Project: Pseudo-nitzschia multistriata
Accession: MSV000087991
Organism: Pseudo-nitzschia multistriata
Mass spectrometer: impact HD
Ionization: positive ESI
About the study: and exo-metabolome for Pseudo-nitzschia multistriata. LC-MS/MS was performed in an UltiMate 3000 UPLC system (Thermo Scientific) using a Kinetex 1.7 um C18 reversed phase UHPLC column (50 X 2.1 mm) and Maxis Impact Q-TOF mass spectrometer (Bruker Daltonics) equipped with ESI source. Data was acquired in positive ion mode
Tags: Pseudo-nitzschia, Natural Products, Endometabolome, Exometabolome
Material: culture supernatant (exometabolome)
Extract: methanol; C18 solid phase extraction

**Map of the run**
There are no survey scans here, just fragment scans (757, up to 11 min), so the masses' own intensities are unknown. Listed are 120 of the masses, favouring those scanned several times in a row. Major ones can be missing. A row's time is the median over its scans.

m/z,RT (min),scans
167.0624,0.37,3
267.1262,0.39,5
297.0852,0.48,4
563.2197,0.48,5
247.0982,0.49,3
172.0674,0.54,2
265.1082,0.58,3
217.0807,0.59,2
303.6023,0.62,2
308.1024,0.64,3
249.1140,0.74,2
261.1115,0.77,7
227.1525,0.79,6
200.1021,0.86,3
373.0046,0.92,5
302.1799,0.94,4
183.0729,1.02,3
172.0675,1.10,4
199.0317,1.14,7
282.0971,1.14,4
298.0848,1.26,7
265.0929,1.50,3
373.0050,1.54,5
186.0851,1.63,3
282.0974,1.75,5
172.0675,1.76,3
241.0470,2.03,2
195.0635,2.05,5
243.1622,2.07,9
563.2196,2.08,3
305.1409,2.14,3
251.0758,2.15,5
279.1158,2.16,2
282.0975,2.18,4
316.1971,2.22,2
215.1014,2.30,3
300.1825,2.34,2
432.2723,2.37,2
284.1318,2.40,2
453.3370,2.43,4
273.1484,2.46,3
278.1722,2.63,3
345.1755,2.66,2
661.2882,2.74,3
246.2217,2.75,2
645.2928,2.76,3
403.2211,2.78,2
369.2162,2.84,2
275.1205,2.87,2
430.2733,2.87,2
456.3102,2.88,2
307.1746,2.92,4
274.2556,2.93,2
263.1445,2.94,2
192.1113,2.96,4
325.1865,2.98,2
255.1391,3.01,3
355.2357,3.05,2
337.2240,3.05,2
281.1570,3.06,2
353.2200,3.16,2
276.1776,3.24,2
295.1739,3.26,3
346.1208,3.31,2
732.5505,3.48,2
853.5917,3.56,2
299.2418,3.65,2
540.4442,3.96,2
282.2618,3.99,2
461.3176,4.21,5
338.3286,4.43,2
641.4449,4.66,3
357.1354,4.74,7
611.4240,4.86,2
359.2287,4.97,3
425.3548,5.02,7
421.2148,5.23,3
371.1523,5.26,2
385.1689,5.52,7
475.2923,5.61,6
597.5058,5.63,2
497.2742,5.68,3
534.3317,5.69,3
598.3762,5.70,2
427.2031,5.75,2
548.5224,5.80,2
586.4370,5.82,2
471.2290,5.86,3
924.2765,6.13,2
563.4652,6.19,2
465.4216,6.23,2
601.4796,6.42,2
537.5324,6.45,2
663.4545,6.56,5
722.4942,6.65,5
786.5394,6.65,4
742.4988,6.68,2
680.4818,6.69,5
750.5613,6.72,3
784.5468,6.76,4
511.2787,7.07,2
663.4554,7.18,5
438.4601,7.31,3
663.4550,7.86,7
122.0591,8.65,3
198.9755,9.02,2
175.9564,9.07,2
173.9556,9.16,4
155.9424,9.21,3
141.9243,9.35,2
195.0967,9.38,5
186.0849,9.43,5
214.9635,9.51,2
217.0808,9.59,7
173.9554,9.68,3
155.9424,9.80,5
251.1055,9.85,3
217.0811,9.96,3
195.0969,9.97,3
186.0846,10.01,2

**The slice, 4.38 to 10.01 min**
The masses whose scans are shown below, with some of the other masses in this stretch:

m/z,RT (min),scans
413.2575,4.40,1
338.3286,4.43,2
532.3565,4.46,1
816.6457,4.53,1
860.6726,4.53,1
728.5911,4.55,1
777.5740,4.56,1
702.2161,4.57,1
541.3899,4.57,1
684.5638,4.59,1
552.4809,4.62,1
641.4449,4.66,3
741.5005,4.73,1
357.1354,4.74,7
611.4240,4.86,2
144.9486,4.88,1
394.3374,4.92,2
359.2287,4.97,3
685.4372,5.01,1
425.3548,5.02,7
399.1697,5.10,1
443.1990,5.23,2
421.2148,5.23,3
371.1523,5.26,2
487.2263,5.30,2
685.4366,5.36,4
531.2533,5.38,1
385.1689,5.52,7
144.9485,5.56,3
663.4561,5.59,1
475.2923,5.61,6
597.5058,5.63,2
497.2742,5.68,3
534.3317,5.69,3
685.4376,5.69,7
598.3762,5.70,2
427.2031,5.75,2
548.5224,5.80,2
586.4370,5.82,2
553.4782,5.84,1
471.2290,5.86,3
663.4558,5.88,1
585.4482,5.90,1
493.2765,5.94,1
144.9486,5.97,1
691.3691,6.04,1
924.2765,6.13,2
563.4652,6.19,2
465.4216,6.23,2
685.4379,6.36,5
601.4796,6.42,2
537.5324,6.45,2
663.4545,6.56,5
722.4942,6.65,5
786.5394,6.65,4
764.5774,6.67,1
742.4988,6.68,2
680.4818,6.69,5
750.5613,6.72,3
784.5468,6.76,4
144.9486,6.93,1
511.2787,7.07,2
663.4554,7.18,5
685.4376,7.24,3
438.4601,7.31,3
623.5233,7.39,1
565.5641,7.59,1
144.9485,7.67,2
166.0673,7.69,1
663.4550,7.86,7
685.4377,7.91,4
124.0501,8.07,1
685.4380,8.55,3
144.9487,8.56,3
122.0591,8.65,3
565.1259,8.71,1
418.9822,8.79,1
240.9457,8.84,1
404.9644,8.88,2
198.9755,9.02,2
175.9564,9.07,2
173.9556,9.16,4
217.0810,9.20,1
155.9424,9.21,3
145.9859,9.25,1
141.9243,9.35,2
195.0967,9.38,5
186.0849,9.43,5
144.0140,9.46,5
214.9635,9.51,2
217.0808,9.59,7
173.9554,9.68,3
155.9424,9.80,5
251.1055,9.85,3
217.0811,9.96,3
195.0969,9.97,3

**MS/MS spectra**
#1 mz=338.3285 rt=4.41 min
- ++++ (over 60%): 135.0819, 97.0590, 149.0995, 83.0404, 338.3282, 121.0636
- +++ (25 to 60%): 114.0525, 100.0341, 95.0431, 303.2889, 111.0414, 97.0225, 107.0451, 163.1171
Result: No confident formula. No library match.

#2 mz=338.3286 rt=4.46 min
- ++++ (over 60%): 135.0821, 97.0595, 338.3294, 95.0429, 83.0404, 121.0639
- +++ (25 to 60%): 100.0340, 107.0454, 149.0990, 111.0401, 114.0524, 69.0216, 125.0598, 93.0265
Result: Fragments with one fitting formula: 125.0598 C7H9O2+. No confident formula. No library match.

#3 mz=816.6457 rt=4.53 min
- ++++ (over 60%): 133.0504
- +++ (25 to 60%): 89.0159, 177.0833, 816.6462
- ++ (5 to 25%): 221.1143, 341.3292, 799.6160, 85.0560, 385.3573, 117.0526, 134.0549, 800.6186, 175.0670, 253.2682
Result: Mass differences fit NH3 to 799.6160. Fragments with one fitting formula: 133.0504 C6H5N4+. No confident formula. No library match.

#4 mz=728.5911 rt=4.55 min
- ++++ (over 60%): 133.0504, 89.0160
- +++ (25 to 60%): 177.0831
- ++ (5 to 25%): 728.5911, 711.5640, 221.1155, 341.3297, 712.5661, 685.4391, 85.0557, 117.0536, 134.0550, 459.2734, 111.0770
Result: Mass differences fit NH3 to 711.5640. Fragments with one fitting formula: 133.0504 C6H5N4+. No confident formula. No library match.

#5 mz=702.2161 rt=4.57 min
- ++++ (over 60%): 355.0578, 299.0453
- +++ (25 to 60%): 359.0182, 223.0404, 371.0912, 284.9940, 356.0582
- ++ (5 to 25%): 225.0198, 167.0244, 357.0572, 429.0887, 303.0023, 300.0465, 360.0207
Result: Formula candidates: C33H40N3O10S2+ 0.12. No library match.

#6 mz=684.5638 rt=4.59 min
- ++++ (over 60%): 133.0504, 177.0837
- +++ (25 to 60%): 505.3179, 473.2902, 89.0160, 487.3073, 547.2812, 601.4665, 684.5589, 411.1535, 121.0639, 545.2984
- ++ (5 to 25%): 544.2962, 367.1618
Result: No confident formula. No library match.

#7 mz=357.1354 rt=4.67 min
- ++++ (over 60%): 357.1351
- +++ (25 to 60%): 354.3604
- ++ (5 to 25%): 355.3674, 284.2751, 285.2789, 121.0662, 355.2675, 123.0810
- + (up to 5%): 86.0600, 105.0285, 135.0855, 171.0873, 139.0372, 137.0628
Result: Fragments with one fitting formula: 171.0873 C6H11N4O2+, 86.0600 C4H8NO+. No confident formula. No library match.

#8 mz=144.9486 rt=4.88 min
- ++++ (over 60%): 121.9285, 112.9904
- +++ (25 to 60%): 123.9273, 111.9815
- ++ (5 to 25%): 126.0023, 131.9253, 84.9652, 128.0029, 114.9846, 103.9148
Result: Reads as inorganic or metal-containing ion. Confidence 0.80.

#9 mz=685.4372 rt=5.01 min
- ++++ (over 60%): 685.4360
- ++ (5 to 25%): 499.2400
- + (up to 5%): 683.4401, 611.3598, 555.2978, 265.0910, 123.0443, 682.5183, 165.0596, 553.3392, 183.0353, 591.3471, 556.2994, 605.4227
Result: Composition C42H63NaO4P+; not identified further. Another ion of the same compound would help confirm this.

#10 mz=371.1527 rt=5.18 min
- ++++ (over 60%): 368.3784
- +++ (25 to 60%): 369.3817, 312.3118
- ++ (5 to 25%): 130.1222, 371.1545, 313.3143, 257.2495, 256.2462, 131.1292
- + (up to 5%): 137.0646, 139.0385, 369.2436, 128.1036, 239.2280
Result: Fragments with one fitting formula: 131.1292 C5H15N4+, 130.1222 C7H16NO+. No confident formula. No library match.

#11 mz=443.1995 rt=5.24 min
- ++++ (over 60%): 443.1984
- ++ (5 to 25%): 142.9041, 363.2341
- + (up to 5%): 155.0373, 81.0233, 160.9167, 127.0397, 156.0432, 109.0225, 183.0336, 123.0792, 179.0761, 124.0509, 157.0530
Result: Fragments with one fitting formula: 124.0509 C5H6N3O+. No confident formula. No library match.

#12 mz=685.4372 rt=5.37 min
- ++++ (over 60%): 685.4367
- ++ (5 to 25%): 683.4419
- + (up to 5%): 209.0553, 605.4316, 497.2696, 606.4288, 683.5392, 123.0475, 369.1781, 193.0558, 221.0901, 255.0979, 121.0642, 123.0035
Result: Composition C42H63NaO4P+; not identified further. Another ion of the same compound would help confirm this.

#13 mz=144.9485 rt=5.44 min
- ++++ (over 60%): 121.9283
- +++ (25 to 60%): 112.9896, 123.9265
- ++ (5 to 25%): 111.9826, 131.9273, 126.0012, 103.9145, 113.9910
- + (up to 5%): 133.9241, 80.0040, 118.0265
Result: Reads as inorganic or metal-containing ion. Confidence 0.80.

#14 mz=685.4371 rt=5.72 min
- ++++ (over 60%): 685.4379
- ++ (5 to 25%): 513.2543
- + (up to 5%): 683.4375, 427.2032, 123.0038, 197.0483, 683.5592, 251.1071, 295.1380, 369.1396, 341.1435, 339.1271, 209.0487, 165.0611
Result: Tentative composition C42H63NaO4P+. Another ion of the same compound would help confirm this.

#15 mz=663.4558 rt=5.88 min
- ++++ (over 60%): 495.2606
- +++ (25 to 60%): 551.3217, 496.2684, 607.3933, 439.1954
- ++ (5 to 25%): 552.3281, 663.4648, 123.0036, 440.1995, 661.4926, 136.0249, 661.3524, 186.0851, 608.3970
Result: Tentative composition C42H64O4P+. This scan alone may not settle the call. Some main peaks are unassigned, so the spectrum may be mixed.

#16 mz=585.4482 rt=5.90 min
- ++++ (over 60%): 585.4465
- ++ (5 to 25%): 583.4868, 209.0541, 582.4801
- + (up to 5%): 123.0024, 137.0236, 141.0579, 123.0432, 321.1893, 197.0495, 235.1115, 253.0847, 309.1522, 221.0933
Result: No confident formula. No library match.

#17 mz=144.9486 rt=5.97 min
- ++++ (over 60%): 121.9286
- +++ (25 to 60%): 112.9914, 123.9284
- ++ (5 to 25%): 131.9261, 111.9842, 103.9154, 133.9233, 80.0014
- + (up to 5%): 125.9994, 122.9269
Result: Reads as inorganic or metal-containing ion. Confidence 0.80.

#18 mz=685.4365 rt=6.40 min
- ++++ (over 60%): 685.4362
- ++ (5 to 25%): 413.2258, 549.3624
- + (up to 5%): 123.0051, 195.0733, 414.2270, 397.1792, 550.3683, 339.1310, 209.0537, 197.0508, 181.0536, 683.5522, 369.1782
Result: Tentative composition C42H63NaO4P+. Another ion of the same compound would help confirm this.

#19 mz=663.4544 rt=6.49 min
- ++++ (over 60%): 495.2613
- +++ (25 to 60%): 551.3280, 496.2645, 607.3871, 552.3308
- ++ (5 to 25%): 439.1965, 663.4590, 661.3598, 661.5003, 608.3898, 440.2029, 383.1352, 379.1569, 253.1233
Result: Composition C42H64O4P+; not identified further. This scan alone may not settle the call.

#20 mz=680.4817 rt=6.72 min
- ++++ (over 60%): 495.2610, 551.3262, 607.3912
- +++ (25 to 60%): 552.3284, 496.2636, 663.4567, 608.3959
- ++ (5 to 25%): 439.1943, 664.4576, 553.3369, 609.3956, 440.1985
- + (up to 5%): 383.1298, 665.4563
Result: Tentative composition C42H67NO4P+.

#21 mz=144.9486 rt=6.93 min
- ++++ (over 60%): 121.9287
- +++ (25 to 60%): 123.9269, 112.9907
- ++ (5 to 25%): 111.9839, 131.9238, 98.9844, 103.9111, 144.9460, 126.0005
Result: Reads as inorganic or metal-containing ion. Confidence 0.80.

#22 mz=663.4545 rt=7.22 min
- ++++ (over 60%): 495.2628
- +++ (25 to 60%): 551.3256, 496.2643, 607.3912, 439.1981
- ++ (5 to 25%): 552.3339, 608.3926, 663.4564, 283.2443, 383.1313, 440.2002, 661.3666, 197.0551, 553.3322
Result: Composition C42H64O4P+; not identified further. This scan alone may not settle the call.

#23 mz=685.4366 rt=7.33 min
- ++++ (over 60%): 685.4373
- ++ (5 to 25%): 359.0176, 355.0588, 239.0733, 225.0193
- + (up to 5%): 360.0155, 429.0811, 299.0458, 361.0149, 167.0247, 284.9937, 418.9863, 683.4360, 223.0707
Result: Composition C42H63NaO4P+; not identified further. Another ion of the same compound would help confirm this.

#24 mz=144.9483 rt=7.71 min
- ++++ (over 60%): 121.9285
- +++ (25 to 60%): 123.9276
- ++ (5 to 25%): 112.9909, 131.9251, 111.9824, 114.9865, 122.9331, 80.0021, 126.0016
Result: Reads as inorganic or metal-containing ion. Confidence 0.80.

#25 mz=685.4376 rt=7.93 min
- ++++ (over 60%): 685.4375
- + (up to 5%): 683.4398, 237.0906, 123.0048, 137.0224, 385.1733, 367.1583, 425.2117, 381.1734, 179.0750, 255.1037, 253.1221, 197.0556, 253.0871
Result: Composition C42H63NaO4P+; not identified further. Another ion of the same compound would help confirm this.

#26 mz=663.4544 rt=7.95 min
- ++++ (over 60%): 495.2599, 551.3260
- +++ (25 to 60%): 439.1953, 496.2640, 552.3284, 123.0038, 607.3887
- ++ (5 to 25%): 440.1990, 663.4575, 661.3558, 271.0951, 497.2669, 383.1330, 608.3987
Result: Likely Tris(2,4-di-tert-butylphenyl)phosphate, CC(C)(C)c1ccc(OP(=O)(Oc2ccc(C(C)(C)C)cc2C(C)(C)C)Oc2ccc(C(C)(C)C)cc2C(C)(C)C)c(C(C)(C)C)c1 (C42H63O4P, [M+H]+). Some main peaks are unassigned, so the spectrum may be mixed.

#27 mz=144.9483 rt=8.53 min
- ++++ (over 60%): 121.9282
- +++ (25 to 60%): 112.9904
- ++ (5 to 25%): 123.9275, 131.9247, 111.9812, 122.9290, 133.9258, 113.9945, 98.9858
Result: Reads as inorganic or metal-containing ion. Confidence 0.80.

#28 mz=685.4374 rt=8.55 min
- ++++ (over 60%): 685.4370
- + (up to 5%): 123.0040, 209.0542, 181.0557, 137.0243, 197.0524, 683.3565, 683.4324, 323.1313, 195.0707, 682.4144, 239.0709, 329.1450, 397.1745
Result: Composition C42H63NaO4P+; not identified further. Another ion of the same compound would help confirm this.

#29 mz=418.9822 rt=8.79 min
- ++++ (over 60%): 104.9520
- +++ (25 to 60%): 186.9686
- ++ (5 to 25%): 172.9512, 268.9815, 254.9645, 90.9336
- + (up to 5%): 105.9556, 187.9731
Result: Reads as inorganic or metal-containing ion. Confidence 0.80.

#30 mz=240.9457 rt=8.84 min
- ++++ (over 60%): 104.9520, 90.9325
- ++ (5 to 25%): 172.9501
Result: Reads as inorganic or metal-containing ion. Confidence 0.80.

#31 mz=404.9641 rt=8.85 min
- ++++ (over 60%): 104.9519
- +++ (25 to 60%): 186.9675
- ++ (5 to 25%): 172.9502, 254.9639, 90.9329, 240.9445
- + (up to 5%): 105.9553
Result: Reads as inorganic or metal-containing ion. Confidence 0.80.

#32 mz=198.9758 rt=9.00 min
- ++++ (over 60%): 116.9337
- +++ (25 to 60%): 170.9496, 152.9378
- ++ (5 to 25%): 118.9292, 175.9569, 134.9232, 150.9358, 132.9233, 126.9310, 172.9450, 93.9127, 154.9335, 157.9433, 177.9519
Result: Reads as inorganic or metal-containing ion. Confidence 0.80.

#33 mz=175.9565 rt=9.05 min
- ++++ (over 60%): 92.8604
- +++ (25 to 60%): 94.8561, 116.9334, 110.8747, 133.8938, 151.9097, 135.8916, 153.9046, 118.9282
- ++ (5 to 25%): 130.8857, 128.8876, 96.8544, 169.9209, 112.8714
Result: Reads as inorganic or metal-containing ion. Confidence 0.80.

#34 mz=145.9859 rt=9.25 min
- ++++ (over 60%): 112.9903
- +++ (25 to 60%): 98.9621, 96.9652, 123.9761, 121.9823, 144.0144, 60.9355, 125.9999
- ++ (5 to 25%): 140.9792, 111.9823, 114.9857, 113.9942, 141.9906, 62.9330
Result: Reads as inorganic or metal-containing ion. Confidence 0.80.

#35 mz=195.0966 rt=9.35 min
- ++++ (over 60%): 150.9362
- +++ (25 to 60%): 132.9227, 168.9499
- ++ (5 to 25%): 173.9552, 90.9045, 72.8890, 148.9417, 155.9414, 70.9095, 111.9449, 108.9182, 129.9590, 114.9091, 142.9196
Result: Reads as inorganic or metal-containing ion. Confidence 0.80.

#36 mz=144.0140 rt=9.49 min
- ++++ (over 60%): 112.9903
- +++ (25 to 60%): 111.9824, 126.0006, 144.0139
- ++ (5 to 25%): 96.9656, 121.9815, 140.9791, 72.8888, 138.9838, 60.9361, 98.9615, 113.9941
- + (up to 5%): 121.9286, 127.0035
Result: Reads as inorganic or metal-containing ion. Confidence 0.80.

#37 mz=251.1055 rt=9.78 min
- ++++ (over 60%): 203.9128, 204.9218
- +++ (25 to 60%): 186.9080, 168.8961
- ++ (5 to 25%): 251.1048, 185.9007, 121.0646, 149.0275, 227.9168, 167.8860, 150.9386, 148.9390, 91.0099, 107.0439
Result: Reads as inorganic or metal-containing ion. Confidence 0.80.

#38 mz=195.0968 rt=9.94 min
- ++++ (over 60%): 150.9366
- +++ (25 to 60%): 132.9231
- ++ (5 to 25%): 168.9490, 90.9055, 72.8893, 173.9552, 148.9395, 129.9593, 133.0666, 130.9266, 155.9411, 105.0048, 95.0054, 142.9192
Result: Reads as inorganic or metal-containing ion. Confidence 0.80.

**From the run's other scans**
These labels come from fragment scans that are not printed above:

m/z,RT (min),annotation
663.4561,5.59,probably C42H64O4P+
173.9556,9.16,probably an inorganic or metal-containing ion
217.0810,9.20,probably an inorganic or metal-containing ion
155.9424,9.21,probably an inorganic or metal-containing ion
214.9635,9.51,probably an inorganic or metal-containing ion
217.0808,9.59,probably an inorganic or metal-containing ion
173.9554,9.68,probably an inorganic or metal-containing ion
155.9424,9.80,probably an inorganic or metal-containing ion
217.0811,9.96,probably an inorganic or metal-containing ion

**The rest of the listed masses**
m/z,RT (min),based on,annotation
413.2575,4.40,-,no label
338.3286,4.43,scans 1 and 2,no label
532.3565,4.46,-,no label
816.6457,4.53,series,"likely an ethoxylated polymer, one of a series with steps of C2H4O"
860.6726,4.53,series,"likely an ethoxylated polymer, one of a series with steps of C2H4O"
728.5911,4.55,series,"likely an ethoxylated polymer, one of a series with steps of C2H4O"
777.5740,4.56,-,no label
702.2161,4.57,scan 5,no label
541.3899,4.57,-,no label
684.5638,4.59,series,"likely an ethoxylated polymer, one of a series with steps of C2H4O"
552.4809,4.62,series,"likely an ethoxylated polymer, one of a series with steps of C2H4O"
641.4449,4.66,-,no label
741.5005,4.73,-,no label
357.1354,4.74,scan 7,no label
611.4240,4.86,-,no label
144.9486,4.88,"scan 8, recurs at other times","probably an inorganic or metal-containing ion (perhaps background, or a peak's tail)"
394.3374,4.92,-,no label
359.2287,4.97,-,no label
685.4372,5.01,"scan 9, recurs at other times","probably C42H63NaO4P+ (perhaps background, or a peak's tail)"
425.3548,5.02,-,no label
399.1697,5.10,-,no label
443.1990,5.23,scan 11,no label
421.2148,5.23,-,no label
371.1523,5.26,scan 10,no label
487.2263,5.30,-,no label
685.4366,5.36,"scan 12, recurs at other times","probably C42H63NaO4P+ (perhaps background, or a peak's tail)"
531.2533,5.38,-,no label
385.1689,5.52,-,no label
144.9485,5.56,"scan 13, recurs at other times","probably an inorganic or metal-containing ion (perhaps background, or a peak's tail)"
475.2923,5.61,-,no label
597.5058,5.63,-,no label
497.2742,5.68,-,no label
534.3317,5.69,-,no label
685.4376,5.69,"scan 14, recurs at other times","tentatively C42H63NaO4P+ (perhaps background, or a peak's tail)"
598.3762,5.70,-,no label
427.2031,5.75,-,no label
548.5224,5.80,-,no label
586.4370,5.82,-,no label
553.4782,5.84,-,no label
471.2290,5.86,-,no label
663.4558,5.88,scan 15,tentatively C42H64O4P+ (the spectrum may be mixed)
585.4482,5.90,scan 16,no label
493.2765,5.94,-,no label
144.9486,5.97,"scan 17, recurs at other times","probably an inorganic or metal-containing ion (perhaps background, or a peak's tail)"
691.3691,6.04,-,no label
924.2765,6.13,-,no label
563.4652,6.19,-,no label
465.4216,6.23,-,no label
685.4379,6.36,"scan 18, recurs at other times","tentatively C42H63NaO4P+ (perhaps background, or a peak's tail)"
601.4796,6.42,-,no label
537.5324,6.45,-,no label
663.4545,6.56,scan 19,probably C42H64O4P+
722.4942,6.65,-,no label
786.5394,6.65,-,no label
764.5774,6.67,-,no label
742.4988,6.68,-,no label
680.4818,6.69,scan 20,tentatively C42H67NO4P+
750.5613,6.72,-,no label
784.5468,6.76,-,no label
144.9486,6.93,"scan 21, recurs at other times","probably an inorganic or metal-containing ion (perhaps background, or a peak's tail)"
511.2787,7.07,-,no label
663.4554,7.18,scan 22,probably C42H64O4P+
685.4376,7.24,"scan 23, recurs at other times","probably C42H63NaO4P+ (perhaps background, or a peak's tail)"
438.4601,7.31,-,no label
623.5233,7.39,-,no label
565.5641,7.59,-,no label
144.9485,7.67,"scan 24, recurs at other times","probably an inorganic or metal-containing ion (perhaps background, or a peak's tail)"
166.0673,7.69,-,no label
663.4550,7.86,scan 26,"likely Tris(2,4-di-tert-butylphenyl)phosphate, C42H63O4P [M+H]+ (the spectrum may be mixed), usually a lab contaminant"
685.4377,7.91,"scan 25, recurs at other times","probably C42H63NaO4P+ (perhaps background, or a peak's tail)"
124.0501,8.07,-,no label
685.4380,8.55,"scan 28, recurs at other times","probably C42H63NaO4P+ (perhaps background, or a peak's tail)"
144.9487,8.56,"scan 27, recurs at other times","probably an inorganic or metal-containing ion (perhaps background, or a peak's tail)"
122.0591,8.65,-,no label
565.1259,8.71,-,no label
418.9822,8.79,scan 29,probably an inorganic or metal-containing ion
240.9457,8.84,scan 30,probably an inorganic or metal-containing ion
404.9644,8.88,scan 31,probably an inorganic or metal-containing ion
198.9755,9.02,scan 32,probably an inorganic or metal-containing ion
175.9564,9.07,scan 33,probably an inorganic or metal-containing ion
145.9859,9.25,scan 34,probably an inorganic or metal-containing ion
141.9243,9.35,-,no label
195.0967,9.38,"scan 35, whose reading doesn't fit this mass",no label
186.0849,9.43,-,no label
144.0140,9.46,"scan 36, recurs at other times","probably an inorganic or metal-containing ion (perhaps background, or a peak's tail)"
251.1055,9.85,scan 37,probably an inorganic or metal-containing ion
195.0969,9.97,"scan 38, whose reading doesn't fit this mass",no label